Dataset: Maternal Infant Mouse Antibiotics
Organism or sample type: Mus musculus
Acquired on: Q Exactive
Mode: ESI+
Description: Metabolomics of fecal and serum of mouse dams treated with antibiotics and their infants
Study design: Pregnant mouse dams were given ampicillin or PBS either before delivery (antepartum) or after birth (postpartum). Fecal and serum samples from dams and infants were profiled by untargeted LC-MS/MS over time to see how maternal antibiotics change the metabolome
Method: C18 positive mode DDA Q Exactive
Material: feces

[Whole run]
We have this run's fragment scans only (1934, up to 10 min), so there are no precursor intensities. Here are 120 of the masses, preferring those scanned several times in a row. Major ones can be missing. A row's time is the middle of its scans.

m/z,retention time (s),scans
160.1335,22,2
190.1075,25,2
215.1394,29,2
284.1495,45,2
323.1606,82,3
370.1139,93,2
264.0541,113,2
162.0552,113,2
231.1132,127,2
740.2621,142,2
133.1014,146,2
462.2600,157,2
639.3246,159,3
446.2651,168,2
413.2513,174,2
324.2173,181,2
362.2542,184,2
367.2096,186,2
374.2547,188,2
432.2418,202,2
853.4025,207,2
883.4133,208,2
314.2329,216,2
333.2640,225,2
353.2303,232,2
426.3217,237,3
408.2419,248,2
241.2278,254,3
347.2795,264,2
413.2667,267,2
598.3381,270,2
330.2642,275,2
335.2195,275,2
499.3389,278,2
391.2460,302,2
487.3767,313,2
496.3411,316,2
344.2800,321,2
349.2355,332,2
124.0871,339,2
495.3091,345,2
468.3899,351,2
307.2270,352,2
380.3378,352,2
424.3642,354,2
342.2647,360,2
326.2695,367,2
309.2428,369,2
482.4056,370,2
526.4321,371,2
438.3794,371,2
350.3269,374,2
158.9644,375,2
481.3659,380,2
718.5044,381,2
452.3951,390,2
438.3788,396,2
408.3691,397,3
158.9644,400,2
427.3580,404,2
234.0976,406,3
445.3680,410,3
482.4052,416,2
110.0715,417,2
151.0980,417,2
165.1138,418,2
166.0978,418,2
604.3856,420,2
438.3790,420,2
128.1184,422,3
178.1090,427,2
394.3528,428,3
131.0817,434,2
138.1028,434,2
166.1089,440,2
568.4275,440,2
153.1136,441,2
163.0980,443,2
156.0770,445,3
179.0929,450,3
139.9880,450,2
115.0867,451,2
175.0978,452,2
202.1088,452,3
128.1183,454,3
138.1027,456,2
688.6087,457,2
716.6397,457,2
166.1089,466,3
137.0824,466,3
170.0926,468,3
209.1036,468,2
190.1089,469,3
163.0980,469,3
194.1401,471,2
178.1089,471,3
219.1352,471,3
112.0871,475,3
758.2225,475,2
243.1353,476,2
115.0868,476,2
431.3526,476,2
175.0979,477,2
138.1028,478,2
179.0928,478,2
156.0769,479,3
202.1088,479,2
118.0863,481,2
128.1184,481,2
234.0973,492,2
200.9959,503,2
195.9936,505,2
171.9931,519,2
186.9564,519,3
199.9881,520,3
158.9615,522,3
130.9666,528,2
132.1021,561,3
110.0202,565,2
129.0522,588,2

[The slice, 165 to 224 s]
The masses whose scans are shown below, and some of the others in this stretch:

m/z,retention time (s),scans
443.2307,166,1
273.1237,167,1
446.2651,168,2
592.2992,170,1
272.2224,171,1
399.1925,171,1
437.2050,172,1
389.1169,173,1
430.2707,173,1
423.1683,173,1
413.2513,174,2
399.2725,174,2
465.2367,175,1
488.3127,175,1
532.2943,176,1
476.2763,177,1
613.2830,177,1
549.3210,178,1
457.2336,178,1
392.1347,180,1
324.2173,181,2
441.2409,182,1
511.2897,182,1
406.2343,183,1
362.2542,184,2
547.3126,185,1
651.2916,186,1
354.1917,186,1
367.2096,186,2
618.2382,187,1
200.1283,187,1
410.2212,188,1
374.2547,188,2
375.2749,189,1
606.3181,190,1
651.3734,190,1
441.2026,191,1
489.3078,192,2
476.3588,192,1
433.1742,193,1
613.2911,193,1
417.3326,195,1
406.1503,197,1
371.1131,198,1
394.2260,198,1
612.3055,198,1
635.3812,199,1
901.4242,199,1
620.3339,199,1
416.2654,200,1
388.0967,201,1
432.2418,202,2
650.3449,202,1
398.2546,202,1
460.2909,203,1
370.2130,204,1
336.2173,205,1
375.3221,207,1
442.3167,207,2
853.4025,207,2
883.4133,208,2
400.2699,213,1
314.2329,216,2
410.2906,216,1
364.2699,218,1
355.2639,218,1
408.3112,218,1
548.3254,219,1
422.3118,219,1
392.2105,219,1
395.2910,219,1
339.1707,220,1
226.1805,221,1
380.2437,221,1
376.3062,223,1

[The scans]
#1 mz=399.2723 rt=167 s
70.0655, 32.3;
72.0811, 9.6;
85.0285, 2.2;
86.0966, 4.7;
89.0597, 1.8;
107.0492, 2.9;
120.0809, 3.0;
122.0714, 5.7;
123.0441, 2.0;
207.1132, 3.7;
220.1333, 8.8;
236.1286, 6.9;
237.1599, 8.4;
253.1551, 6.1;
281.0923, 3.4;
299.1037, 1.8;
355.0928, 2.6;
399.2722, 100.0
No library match. Candidate ion formulas, none certain: C18H35N6O4+ 0.13. Low-mass fragments fit 123.0441 C7H7O2+, 122.0714 C6H8N3+, 120.0809 C8H10N+, 107.0492 C7H7O+, 89.0597 C4H9O2+, 86.0966 C5H12N+, 85.0285 C4H5O2+, 72.0811 C4H10N+, 70.0655 C4H8N+. Often a marker: 70.0655 (proline immonium); isomers are possible.

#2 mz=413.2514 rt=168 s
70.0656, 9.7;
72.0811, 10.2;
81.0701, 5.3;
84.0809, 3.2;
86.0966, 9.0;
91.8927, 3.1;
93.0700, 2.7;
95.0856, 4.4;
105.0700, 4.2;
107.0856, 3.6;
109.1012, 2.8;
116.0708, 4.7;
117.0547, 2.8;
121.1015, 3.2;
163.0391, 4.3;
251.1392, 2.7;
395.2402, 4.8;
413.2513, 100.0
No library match. No formula scored well. Mass differences fit H2O to 395.2402. Low-mass fragments fit 121.1015 C9H13+, 117.0547 C5H9O3+, 116.0708 C5H10NO2+, 109.1012 C8H13+, 107.0856 C8H11+, 105.0700 C8H9+, 95.0856 C7H11+, 93.0700 C7H9+, 86.0966 C5H12N+, 84.0809 C5H10N+, 81.0701 C6H9+, 72.0811 C4H10N+, 70.0656 C4H8N+. Often a marker: 86.0966 (leucine or isoleucine immonium), 84.0809 (lysine or pipecolate immonium), 70.0656 (proline immonium); isomers are possible.

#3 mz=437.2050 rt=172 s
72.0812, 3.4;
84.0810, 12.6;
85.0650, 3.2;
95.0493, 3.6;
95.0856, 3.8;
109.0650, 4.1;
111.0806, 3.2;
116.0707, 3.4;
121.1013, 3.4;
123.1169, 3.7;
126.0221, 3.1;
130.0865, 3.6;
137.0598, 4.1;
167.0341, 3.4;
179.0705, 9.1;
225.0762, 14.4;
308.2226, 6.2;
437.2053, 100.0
Likely formula C23H30N2O5 ([M+Na]+, ion C23H30N2NaO5+). Confidence 0.85. Class: Phenols. This ion alone may not settle the call.
Peak assignments:
- 72.0812: C4H10N+
- 84.0810: C5H10N+
- 85.0650: C5H9O+
- 95.0493: C6H7O+
- 95.0856: C7H11+
- 109.0650: C7H9O+
- 111.0806: C7H11O+
- 116.0707: C5H10NO2+
- 121.1013: C9H13+
- 123.1169: C9H15+
- 130.0865: C6H12NO2+
- 137.0598: C8H9O2+
- 167.0341: C8H7O4+
- 179.0705: C10H11O3+
- 225.0762: C11H13O5+
- 437.2053: C23H30N2NaO5+ (precursor)

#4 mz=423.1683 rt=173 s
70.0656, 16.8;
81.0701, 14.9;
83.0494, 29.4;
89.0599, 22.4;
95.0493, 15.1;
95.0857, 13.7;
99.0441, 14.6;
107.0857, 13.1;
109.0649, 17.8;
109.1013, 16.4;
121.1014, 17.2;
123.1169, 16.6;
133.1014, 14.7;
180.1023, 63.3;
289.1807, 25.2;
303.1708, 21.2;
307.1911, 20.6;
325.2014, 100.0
Likely formula C22H28N2O4 ([M+K]+, ion C22H28KN2O4+). This ion alone may not settle the call. Confidence 0.74.
Peak assignments:
- 70.0656: C4H8N+
- 81.0701: C6H9+
- 83.0494: C5H7O+
- 95.0493: C6H7O+
- 95.0857: C7H11+
- 99.0441: C5H7O2+
- 107.0857: C8H11+
- 109.0649: C7H9O+
- 109.1013: C8H13+
- 121.1014: C9H13+
- 123.1169: C9H15+
- 133.1014: C10H13+
- 180.1023: C10H14NO2+
- 289.1807: C18H25O3+
- 303.1708: C17H23N2O3+
- 307.1911: C18H27O4+

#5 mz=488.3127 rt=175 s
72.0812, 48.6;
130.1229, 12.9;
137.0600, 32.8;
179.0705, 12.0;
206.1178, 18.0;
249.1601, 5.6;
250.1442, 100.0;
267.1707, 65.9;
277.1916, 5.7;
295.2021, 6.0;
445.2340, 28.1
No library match. Candidate ion formulas, none certain: C27H42N3O5+ 0.37. Low-mass fragments fit 137.0600 C8H9O2+, 130.1229 C7H16NO+, 72.0812 C4H10N+.

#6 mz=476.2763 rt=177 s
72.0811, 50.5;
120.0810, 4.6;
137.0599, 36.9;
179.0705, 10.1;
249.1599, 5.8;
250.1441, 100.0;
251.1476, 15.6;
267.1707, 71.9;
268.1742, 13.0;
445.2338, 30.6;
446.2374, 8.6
Best ion formula, uncertain: C25H38N3O6+. A better scan would help confirm this. Confidence 0.69.
Peak assignments:
- 72.0811: C4H10N+
- 120.0810: C8H10N+
- 137.0599: C8H9O2+
- 179.0705: C10H11O3+
- 249.1599: C14H21N2O2+
- 250.1441: C14H20NO3+
- 267.1707: C14H23N2O3+
- 445.2338: C24H33N2O6+

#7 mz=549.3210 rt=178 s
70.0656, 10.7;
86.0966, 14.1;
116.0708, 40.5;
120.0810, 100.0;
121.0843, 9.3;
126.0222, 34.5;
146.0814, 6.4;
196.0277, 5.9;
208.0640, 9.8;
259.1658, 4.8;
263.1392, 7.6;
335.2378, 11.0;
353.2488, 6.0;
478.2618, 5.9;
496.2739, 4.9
Best ion formula, uncertain: C26H49N2O8S+. This ion alone may not settle the call. Confidence 0.73.
Peak assignments:
- 70.0656: C4H8N+
- 86.0966: C5H12N+
- 116.0708: C5H10NO2+
- 120.0810: C8H10N+
- 126.0222: C2H8NO3S+
- 146.0814: C6H12NO3+
- 196.0277: C5H10NO5S+
- 208.0640: C7H14NO4S+
- 259.1658: C12H23N2O4+
- 263.1392: C14H19N2O3+
- 353.2488: C24H33O2+
- 478.2618: C26H40NO5S+
- 496.2739: C26H42NO6S+

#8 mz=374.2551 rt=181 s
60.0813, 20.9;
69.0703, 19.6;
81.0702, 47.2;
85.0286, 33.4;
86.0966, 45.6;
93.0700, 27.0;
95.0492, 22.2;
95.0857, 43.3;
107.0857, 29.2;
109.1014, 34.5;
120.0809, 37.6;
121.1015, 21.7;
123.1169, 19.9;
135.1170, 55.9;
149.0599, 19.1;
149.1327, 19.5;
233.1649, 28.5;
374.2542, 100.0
Likely formula C19H35NO6 ([M+H]+, ion C19H36NO6+). Confidence 0.85. Class: Fatty Acyls. A better scan would help confirm this.
Peak assignments:
- 60.0813: C3H10N+
- 69.0703: C5H9+
- 81.0702: C6H9+
- 85.0286: C4H5O2+
- 86.0966: C5H12N+
- 93.0700: C7H9+
- 95.0492: C6H7O+
- 95.0857: C7H11+
- 107.0857: C8H11+
- 109.1014: C8H13+
- 120.0809: C8H10N+
- 121.1015: C9H13+
- 123.1169: C9H15+
- 135.1170: C10H15+
- 149.0599: C9H9O2+
- 149.1327: C11H17+
- 374.2542: C19H36NO6+ (precursor)

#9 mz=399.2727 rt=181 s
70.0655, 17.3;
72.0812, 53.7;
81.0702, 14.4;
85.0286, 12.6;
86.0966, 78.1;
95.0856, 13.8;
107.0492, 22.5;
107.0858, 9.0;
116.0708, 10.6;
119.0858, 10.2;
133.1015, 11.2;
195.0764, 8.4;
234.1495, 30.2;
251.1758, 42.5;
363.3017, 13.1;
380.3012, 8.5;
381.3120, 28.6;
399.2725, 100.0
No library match. No formula scored well. Low-mass fragments fit 133.1015 C10H13+, 119.0858 C9H11+, 116.0708 C5H10NO2+, 107.0858 C8H11+, 107.0492 C7H7O+, 95.0856 C7H11+, 86.0966 C5H12N+, 85.0286 C4H5O2+, 81.0702 C6H9+, 72.0812 C4H10N+, 70.0655 C4H8N+. Often a marker: 86.0966 (leucine or isoleucine immonium), 70.0655 (proline immonium); isomers are possible.

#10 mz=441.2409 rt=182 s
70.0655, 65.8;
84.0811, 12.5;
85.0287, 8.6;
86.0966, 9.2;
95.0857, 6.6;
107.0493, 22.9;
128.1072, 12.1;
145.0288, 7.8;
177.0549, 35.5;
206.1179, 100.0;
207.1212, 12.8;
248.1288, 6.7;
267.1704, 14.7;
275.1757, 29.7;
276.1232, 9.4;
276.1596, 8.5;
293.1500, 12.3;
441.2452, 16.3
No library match. Candidate ion formulas, none certain: C22H37N2O5S+ 0.11. Low-mass fragments fit 128.1072 C7H14NO+, 107.0493 C7H7O+, 95.0857 C7H11+, 86.0966 C5H12N+, 85.0287 C4H5O2+, 84.0811 C5H10N+, 70.0655 C4H8N+. Often a marker: 70.0655 (proline immonium); isomers are possible.

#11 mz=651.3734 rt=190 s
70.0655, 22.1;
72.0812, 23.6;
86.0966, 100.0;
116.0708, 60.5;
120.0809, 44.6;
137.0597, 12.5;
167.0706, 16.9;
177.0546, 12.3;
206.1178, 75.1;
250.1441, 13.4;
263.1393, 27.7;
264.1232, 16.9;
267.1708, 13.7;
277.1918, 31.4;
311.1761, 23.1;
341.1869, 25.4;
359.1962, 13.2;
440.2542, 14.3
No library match. No formula scored well. Low-mass fragments fit 167.0706 C9H11O3+, 120.0809 C8H10N+, 116.0708 C5H10NO2+, 86.0966 C5H12N+, 72.0812 C4H10N+, 70.0655 C4H8N+. Often a marker: 120.0809 (phenylalanine immonium), 86.0966 (leucine or isoleucine immonium), 70.0655 (proline immonium); isomers are possible.

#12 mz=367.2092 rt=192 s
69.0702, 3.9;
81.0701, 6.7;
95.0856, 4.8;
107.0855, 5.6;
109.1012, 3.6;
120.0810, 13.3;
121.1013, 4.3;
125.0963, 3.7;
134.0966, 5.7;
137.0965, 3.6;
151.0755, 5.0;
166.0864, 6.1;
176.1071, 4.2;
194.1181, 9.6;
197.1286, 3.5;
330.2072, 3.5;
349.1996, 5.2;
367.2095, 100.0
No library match. No formula scored well. Mass differences fit H2O to 349.1996. Low-mass fragments fit 137.0965 C9H13O+, 134.0966 C9H12N+, 125.0963 C8H13O+, 121.1013 C9H13+, 120.0810 C8H10N+, 109.1012 C8H13+, 107.0855 C8H11+, 95.0856 C7H11+, 81.0701 C6H9+, 69.0702 C5H9+. Often a marker: 120.0810 (phenylalanine immonium); isomers are possible.

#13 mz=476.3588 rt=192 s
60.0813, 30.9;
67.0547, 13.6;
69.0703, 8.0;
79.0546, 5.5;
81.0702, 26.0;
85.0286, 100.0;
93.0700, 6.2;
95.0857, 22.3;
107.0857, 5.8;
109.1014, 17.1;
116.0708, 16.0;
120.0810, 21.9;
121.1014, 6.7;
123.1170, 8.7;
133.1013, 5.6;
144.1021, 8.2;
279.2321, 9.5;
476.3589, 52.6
A weak lead: CAR 18:0;O3, C25H49NO7, [M+H]+. Confidence 0.80.
Peak assignments:
- 60.0813: C3H10N+
- 67.0547: C5H7+
- 69.0703: C5H9+
- 79.0546: C6H7+
- 81.0702: C6H9+
- 85.0286: C4H5O2+
- 93.0700: C7H9+
- 95.0857: C7H11+
- 107.0857: C8H11+
- 109.1014: C8H13+
- 116.0708: C5H10NO2+
- 120.0810: C8H10N+
- 121.1014: C9H13+
- 123.1170: C9H15+
- 133.1013: C10H13+
- 144.1021: C7H14NO2+
- 476.3589: C25H50NO7+ (precursor)

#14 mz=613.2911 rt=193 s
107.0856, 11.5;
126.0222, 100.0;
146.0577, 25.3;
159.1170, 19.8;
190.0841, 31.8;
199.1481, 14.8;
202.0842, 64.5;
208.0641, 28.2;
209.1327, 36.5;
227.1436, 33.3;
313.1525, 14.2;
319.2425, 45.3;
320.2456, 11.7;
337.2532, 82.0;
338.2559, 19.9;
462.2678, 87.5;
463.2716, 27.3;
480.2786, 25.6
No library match. No formula scored well. Low-mass fragments fit 159.1170 C12H15+, 107.0856 C8H11+.

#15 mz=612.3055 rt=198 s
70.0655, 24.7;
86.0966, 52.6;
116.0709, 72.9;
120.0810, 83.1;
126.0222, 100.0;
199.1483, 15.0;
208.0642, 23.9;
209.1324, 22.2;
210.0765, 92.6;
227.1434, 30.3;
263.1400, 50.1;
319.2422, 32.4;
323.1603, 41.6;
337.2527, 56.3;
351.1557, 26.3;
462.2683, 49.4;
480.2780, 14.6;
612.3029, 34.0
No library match. No formula scored well. Low-mass fragments fit 120.0810 C8H10N+, 116.0709 C5H10NO2+, 86.0966 C5H12N+, 70.0655 C4H8N+. Often a marker: 120.0810 (phenylalanine immonium), 86.0966 (leucine or isoleucine immonium), 70.0655 (proline immonium); isomers are possible.

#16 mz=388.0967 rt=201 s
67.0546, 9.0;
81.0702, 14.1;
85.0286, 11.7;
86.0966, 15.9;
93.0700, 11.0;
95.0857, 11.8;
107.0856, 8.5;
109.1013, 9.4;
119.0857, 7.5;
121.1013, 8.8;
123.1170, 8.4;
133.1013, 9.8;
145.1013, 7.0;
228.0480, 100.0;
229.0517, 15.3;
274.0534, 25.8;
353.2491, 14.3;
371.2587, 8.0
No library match. Candidate ion formulas, none certain: C18H18N3O5S+ 0.87. If right, neutral C18H17N3O5S, [M+H]+. If C18H18N3O5S+: fragments: 274.0534 C14H12NO3S+, 228.0480 C13H10NOS+, 145.1013 C11H13+, 133.1013 C10H13+, 121.1013 C9H13+, 119.0857 C9H11+, 109.1013 C8H13+, 107.0856 C8H11+, 95.0857 C7H11+, 93.0700 C7H9+, 85.0286 C4H5O2+, 81.0702 C6H9+, 67.0546 C5H7+.

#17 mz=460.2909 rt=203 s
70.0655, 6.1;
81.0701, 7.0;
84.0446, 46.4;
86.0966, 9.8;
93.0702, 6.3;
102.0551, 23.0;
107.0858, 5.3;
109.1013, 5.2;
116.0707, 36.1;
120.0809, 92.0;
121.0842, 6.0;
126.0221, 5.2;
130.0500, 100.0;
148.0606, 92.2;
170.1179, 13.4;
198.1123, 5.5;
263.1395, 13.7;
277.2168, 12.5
Likely formula C23H41NO8 ([M+H]+, ion C23H42NO8+). Confidence 0.82. Class: Carboxylic acids and derivatives.
Peak assignments:
- 70.0655: C4H8N+
- 81.0701: C6H9+
- 84.0446: C4H6NO+
- 86.0966: C5H12N+
- 93.0702: C7H9+
- 102.0551: C4H8NO2+
- 107.0858: C8H11+
- 109.1013: C8H13+
- 116.0707: C5H10NO2+
- 120.0809: C8H10N+
- 130.0500: C5H8NO3+
- 148.0606: C5H10NO4+
- 170.1179: C9H16NO2+
- 198.1123: C10H16NO3+
- 277.2168: C18H29O2+

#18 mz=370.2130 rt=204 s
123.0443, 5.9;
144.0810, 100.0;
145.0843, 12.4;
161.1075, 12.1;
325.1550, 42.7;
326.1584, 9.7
Best ion formula, uncertain: C21H28N3O3+. Confidence 0.65.
Peak assignments:
- 123.0443: C7H7O2+
- 144.0810: C10H10N+
- 161.1075: C10H13N2+
- 325.1550: C19H21N2O3+

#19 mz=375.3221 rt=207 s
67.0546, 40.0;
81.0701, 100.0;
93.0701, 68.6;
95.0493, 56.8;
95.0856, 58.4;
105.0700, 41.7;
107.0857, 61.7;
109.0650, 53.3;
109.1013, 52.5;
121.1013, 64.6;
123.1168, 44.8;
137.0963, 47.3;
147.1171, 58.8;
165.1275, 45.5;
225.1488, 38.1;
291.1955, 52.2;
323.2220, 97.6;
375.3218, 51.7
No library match. No formula scored well. Low-mass fragments fit 165.1275 C11H17O+, 147.1171 C11H15+, 137.0963 C9H13O+, 123.1168 C9H15+, 121.1013 C9H13+, 109.1013 C8H13+, 109.0650 C7H9O+, 107.0857 C8H11+, 105.0700 C8H9+, 95.0856 C7H11+, 95.0493 C6H7O+, 93.0701 C7H9+, 81.0701 C6H9+, 67.0546 C5H7+.

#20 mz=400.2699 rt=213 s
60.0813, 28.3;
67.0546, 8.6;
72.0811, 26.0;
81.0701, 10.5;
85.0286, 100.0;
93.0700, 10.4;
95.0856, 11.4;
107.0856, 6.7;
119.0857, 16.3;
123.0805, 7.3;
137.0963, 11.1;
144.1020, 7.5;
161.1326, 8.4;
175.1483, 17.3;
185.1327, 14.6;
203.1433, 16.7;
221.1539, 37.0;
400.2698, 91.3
[M+H]+ of CAR 14:2;O2, C21H37NO6 (rule-based lipid annotation).
Peak assignments:
- 60.0813: C3H10N+
- 67.0546: C5H7+
- 72.0811: C4H10N+
- 81.0701: C6H9+
- 85.0286: C4H5O2+
- 93.0700: C7H9+
- 95.0856: C7H11+
- 107.0856: C8H11+
- 119.0857: C9H11+
- 123.0805: C8H11O+
- 137.0963: C9H13O+
- 144.1020: C7H14NO2+
- 161.1326: C12H17+
- 175.1483: C13H19+
- 185.1327: C14H17+
- 203.1433: C14H19O+
- 221.1539: C14H21O2+
- 400.2698: C21H38NO6+ (precursor)

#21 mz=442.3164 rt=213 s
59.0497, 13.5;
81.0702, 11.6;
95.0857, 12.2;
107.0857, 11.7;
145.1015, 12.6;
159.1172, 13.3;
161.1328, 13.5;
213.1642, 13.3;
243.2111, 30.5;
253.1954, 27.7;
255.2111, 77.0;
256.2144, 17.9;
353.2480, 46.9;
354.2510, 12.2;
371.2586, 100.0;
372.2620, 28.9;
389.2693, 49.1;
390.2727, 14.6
Likely formula C24H40O6 ([M+NH4]+, ion C24H44NO6+). Confidence 0.99. Class: Steroids and steroid derivatives.
Peak assignments:
- 59.0497: C3H7O+
- 81.0702: C6H9+
- 95.0857: C7H11+
- 107.0857: C8H11+
- 145.1015: C11H13+
- 159.1172: C12H15+
- 161.1328: C12H17+
- 213.1642: C16H21+
- 243.2111: C18H27+
- 353.2480: C24H33O2+
- 371.2586: C24H35O3+
- 389.2693: C24H37O4+

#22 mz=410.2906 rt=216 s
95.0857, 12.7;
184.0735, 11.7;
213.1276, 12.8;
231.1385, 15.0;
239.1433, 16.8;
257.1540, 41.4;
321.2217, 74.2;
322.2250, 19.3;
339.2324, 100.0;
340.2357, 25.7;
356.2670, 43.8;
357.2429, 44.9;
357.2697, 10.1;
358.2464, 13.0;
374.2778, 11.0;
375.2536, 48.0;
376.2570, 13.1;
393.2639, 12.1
Likely formula C23H36O5 ([M+NH4]+, ion C23H40NO5+). Confidence 0.94. Class: Steroids and steroid derivatives.
Peak assignments:
- 95.0857: C7H11+
- 213.1276: C15H17O+
- 321.2217: C23H29O+
- 339.2324: C23H31O2+
- 357.2429: C23H33O3+
- 375.2536: C23H35O4+
- 393.2639: C23H37O5+
Possible structures for C23H36O5 [M+NH4]+ (probability):
- CC(CC(=O)O)C1CCC2C3C(=O)CC4CC(O)CCC4(C)C3CC(O)C12C: 0.25
- CC12CCC(O)CC1CC(=O)C1C2CC(O)C2(C)C(CCCC(=O)O)CCC12: 0.07
- CCCC1(C(O)CC=CC2C(O)CC(=O)C2CC=CCCCC(=O)O)CCC1: 0.06
- CC(CCC(=O)O)C1CCC2C3C(O)CC4CC(O)CCC4(C)C3CC3OC312: 0.03
- something else: 0.59

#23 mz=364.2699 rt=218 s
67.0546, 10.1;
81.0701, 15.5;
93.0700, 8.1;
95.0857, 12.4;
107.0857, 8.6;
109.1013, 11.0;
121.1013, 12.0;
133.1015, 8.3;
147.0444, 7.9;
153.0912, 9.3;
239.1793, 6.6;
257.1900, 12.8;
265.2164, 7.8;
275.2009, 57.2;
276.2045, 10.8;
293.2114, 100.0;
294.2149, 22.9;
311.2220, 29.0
Likely formula C18H34O6 ([M+NH4]+, ion C18H38NO6+). Confidence 0.97. Class: Fatty Acyls.
Peak assignments:
- 67.0546: C5H7+
- 81.0701: C6H9+
- 93.0700: C7H9+
- 95.0857: C7H11+
- 107.0857: C8H11+
- 109.1013: C8H13+
- 121.1013: C9H13+
- 133.1015: C10H13+
- 147.0444: C9H7O2+
- 153.0912: C9H13O2+
- 265.2164: C17H29O2+
- 275.2009: C18H27O2+
- 293.2114: C18H29O3+
- 311.2220: C18H31O4+
Possible structures for C18H34O6 [M+NH4]+ (probability):
- Phloionic acid, O=C(O)CCCCCCCC(O)C(O)CCCCCCCC(=O)O: 0.46
- something else: 0.54

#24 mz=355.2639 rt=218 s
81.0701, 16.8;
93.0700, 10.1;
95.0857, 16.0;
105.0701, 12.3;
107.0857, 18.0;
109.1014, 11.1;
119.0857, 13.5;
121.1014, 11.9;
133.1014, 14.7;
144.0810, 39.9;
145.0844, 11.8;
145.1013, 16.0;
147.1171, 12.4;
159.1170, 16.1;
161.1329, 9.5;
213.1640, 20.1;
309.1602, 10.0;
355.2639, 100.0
Ion formula C24H35O2+; adduct and structure open. Confidence 1.00. Class: Steroids and steroid derivatives. Possibly formed in the source.
Peak assignments:
- 81.0701: C6H9+
- 93.0700: C7H9+
- 95.0857: C7H11+
- 105.0701: C8H9+
- 107.0857: C8H11+
- 109.1014: C8H13+
- 119.0857: C9H11+
- 121.1014: C9H13+
- 133.1014: C10H13+
- 145.1013: C11H13+
- 147.1171: C11H15+
- 159.1170: C12H15+
- 161.1329: C12H17+
- 213.1640: C16H21+
- 355.2639: C24H35O2+ (precursor)

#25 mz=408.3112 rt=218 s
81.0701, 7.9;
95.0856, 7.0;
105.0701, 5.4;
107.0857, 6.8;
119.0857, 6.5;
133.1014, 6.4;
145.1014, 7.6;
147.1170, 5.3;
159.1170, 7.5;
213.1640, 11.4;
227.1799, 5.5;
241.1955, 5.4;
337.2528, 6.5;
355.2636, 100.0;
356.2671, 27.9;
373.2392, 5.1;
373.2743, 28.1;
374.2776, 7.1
Tentatively 7alpha-hydroxy-3-oxo-5beta-cholan-24-oate, CC(CCC(=O)O)C1CCC2C3C(O)CC4CC(=O)CCC4(C)C3CCC12C or a related isomer (C24H38O4, [M+NH4]+). Confidence 0.68. Class: Steroids and steroid derivatives.
Peak assignments:
- 81.0701: C6H9+
- 95.0856: C7H11+
- 105.0701: C8H9+
- 107.0857: C8H11+
- 119.0857: C9H11+
- 133.1014: C10H13+
- 145.1014: C11H13+
- 147.1170: C11H15+
- 159.1170: C12H15+
- 213.1640: C16H21+
- 337.2528: C24H33O+
- 355.2636: C24H35O2+
- 373.2743: C24H37O3+

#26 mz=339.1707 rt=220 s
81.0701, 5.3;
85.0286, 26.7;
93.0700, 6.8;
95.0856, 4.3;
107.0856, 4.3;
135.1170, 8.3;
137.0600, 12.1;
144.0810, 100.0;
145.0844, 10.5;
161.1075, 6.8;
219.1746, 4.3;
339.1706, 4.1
Likely formula C20H22N2O3 ([M+H]+, ion C20H23N2O3+). Confidence 0.95.
Peak assignments:
- 81.0701: C6H9+
- 85.0286: C4H5O2+
- 93.0700: C7H9+
- 95.0856: C7H11+
- 107.0856: C8H11+
- 135.1170: C10H15+
- 137.0600: C8H9O2+
- 144.0810: C10H10N+
- 161.1075: C10H13N2+
- 339.1706: C20H23N2O3+ (precursor)
Possible structures for C20H22N2O3 [M+H]+ (probability):
- COc1cc(CCC(=O)NCCc2c[nH]c3ccccc23)ccc1O (in silico): 0.22
- something else: 0.78

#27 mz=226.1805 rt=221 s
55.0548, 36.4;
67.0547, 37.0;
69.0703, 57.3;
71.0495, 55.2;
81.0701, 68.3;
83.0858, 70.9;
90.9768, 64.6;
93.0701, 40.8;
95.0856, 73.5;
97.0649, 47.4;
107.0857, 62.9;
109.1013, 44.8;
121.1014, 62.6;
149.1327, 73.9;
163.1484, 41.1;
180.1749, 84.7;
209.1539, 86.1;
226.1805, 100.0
Ion formula C13H24NO2+; adduct and structure open. Confidence 0.98.
Peak assignments:
- 55.0548: C4H7+
- 67.0547: C5H7+
- 69.0703: C5H9+
- 71.0495: C4H7O+
- 81.0701: C6H9+
- 83.0858: C6H11+
- 93.0701: C7H9+
- 95.0856: C7H11+
- 97.0649: C6H9O+
- 107.0857: C8H11+
- 109.1013: C8H13+
- 121.1014: C9H13+
- 149.1327: C11H17+
- 163.1484: C12H19+
- 180.1749: C12H22N+
- 209.1539: C13H21O2+
- 226.1805: C13H24NO2+ (precursor)

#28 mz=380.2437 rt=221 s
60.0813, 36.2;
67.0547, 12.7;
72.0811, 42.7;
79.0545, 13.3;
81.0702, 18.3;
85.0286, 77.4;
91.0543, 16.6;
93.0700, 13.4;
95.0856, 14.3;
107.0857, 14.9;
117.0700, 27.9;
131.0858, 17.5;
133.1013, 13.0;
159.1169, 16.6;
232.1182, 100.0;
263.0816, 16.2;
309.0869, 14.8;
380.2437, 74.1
[M+H]+ of CAR 14:4;O, C21H33NO5 (rule-based lipid annotation). The places of the oxygens and of any double bond are not determined.
Peak assignments:
- 60.0813: C3H10N+
- 67.0547: C5H7+
- 72.0811: C4H10N+
- 79.0545: C6H7+
- 81.0702: C6H9+
- 85.0286: C4H5O2+
- 91.0543: C7H7+
- 93.0700: C7H9+
- 95.0856: C7H11+
- 107.0857: C8H11+
- 117.0700: C9H9+
- 131.0858: C10H11+
- 133.1013: C10H13+
- 159.1169: C12H15+
- 232.1182: C10H18NO5+
- 380.2437: C21H34NO5+ (precursor)

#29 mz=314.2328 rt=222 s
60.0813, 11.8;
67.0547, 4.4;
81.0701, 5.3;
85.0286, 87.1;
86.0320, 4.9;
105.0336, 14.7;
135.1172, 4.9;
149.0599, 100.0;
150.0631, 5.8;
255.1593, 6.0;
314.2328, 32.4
Lipid: CAR 10:1 (C17H31NO4, [M+H]+).
Peak assignments:
- 60.0813: C3H10N+
- 67.0547: C5H7+
- 81.0701: C6H9+
- 85.0286: C4H5O2+
- 105.0336: C7H5O+
- 135.1172: C10H15+
- 149.0599: C9H9O2+
- 255.1593: C14H23O4+
- 314.2328: C17H32NO4+ (precursor)

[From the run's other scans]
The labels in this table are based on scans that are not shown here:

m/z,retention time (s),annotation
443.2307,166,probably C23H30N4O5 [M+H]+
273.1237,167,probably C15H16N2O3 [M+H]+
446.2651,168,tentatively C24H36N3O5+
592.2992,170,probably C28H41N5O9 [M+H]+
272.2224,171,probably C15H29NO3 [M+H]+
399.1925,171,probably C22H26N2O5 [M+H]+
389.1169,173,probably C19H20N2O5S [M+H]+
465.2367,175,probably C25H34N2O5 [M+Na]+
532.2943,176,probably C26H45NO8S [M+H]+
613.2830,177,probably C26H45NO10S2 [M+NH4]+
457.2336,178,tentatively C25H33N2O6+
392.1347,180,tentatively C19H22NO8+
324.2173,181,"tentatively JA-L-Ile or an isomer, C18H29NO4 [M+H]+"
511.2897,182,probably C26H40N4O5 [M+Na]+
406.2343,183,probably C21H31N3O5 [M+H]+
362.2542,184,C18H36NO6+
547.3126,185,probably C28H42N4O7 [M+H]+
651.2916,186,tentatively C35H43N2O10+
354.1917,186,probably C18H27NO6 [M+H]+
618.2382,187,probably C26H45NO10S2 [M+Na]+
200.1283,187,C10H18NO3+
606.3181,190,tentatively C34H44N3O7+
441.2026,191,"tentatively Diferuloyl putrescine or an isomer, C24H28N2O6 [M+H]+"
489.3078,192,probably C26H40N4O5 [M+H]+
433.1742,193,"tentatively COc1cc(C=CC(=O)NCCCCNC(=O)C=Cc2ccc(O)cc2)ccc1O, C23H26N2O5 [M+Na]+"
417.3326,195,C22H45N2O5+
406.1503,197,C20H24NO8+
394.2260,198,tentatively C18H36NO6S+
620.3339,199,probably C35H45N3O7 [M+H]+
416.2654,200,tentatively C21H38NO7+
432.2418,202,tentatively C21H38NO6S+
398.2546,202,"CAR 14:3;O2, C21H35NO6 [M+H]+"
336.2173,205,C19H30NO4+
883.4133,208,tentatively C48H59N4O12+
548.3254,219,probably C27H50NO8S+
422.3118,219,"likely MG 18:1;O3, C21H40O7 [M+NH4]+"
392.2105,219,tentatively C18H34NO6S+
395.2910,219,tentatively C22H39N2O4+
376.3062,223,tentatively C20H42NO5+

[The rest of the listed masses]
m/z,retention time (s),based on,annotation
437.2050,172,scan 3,probably C23H30N2O5 [M+Na]+
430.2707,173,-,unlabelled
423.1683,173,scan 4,probably C22H28N2O4 [M+K]+
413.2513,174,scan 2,unlabelled
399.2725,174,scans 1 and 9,unlabelled
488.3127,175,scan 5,unlabelled
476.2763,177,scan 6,tentatively C25H38N3O6+
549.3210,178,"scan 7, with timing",probably [M+NH4]+ of the molecule that gives 532.2943 (C26H45NO8S)
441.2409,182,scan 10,unlabelled
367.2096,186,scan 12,unlabelled
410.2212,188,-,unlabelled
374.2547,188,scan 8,probably C19H35NO6 [M+H]+
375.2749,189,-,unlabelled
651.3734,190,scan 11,unlabelled
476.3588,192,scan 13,"tentatively CAR 18:0;O3, C25H49NO7 [M+H]+"
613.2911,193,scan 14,unlabelled
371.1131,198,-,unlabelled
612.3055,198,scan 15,unlabelled
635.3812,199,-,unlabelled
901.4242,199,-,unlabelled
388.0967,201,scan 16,unlabelled
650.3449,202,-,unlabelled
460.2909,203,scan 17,probably C23H41NO8 [M+H]+
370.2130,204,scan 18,tentatively C21H28N3O3+
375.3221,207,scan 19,unlabelled
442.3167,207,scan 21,probably C24H40O6 [M+NH4]+
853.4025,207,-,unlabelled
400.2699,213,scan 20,"CAR 14:2;O2, C21H37NO6 [M+H]+"
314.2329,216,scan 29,"CAR 10:1, C17H31NO4 [M+H]+"
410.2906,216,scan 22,probably C23H36O5 [M+NH4]+
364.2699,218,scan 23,probably C18H34O6 [M+NH4]+
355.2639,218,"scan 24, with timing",probably [M+H-2H2O]+ of the molecule that gives 408.3112 (tentatively 7alpha-hydroxy-3-oxo-5beta-cholan-24-oate or an isomer)
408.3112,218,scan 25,"tentatively 7alpha-hydroxy-3-oxo-5beta-cholan-24-oate or an isomer, C24H38O4 [M+NH4]+"
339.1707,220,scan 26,probably C20H22N2O3 [M+H]+
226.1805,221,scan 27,C13H24NO2+
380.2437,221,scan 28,"CAR 14:4;O, C21H33NO5 [M+H]+"

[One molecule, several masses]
- At 176 s, 2 masses probably come from one molecule, C26H45NO8S: 532.2943 [M+H]+ and 549.3210 [M+NH4]+.
- At 218 s, 2 masses probably come from one molecule, tentatively 7alpha-hydroxy-3-oxo-5beta-cholan-24-oate or an isomer (C24H38O4): 408.3112 [M+NH4]+ and 355.2639 [M+H-2H2O]+.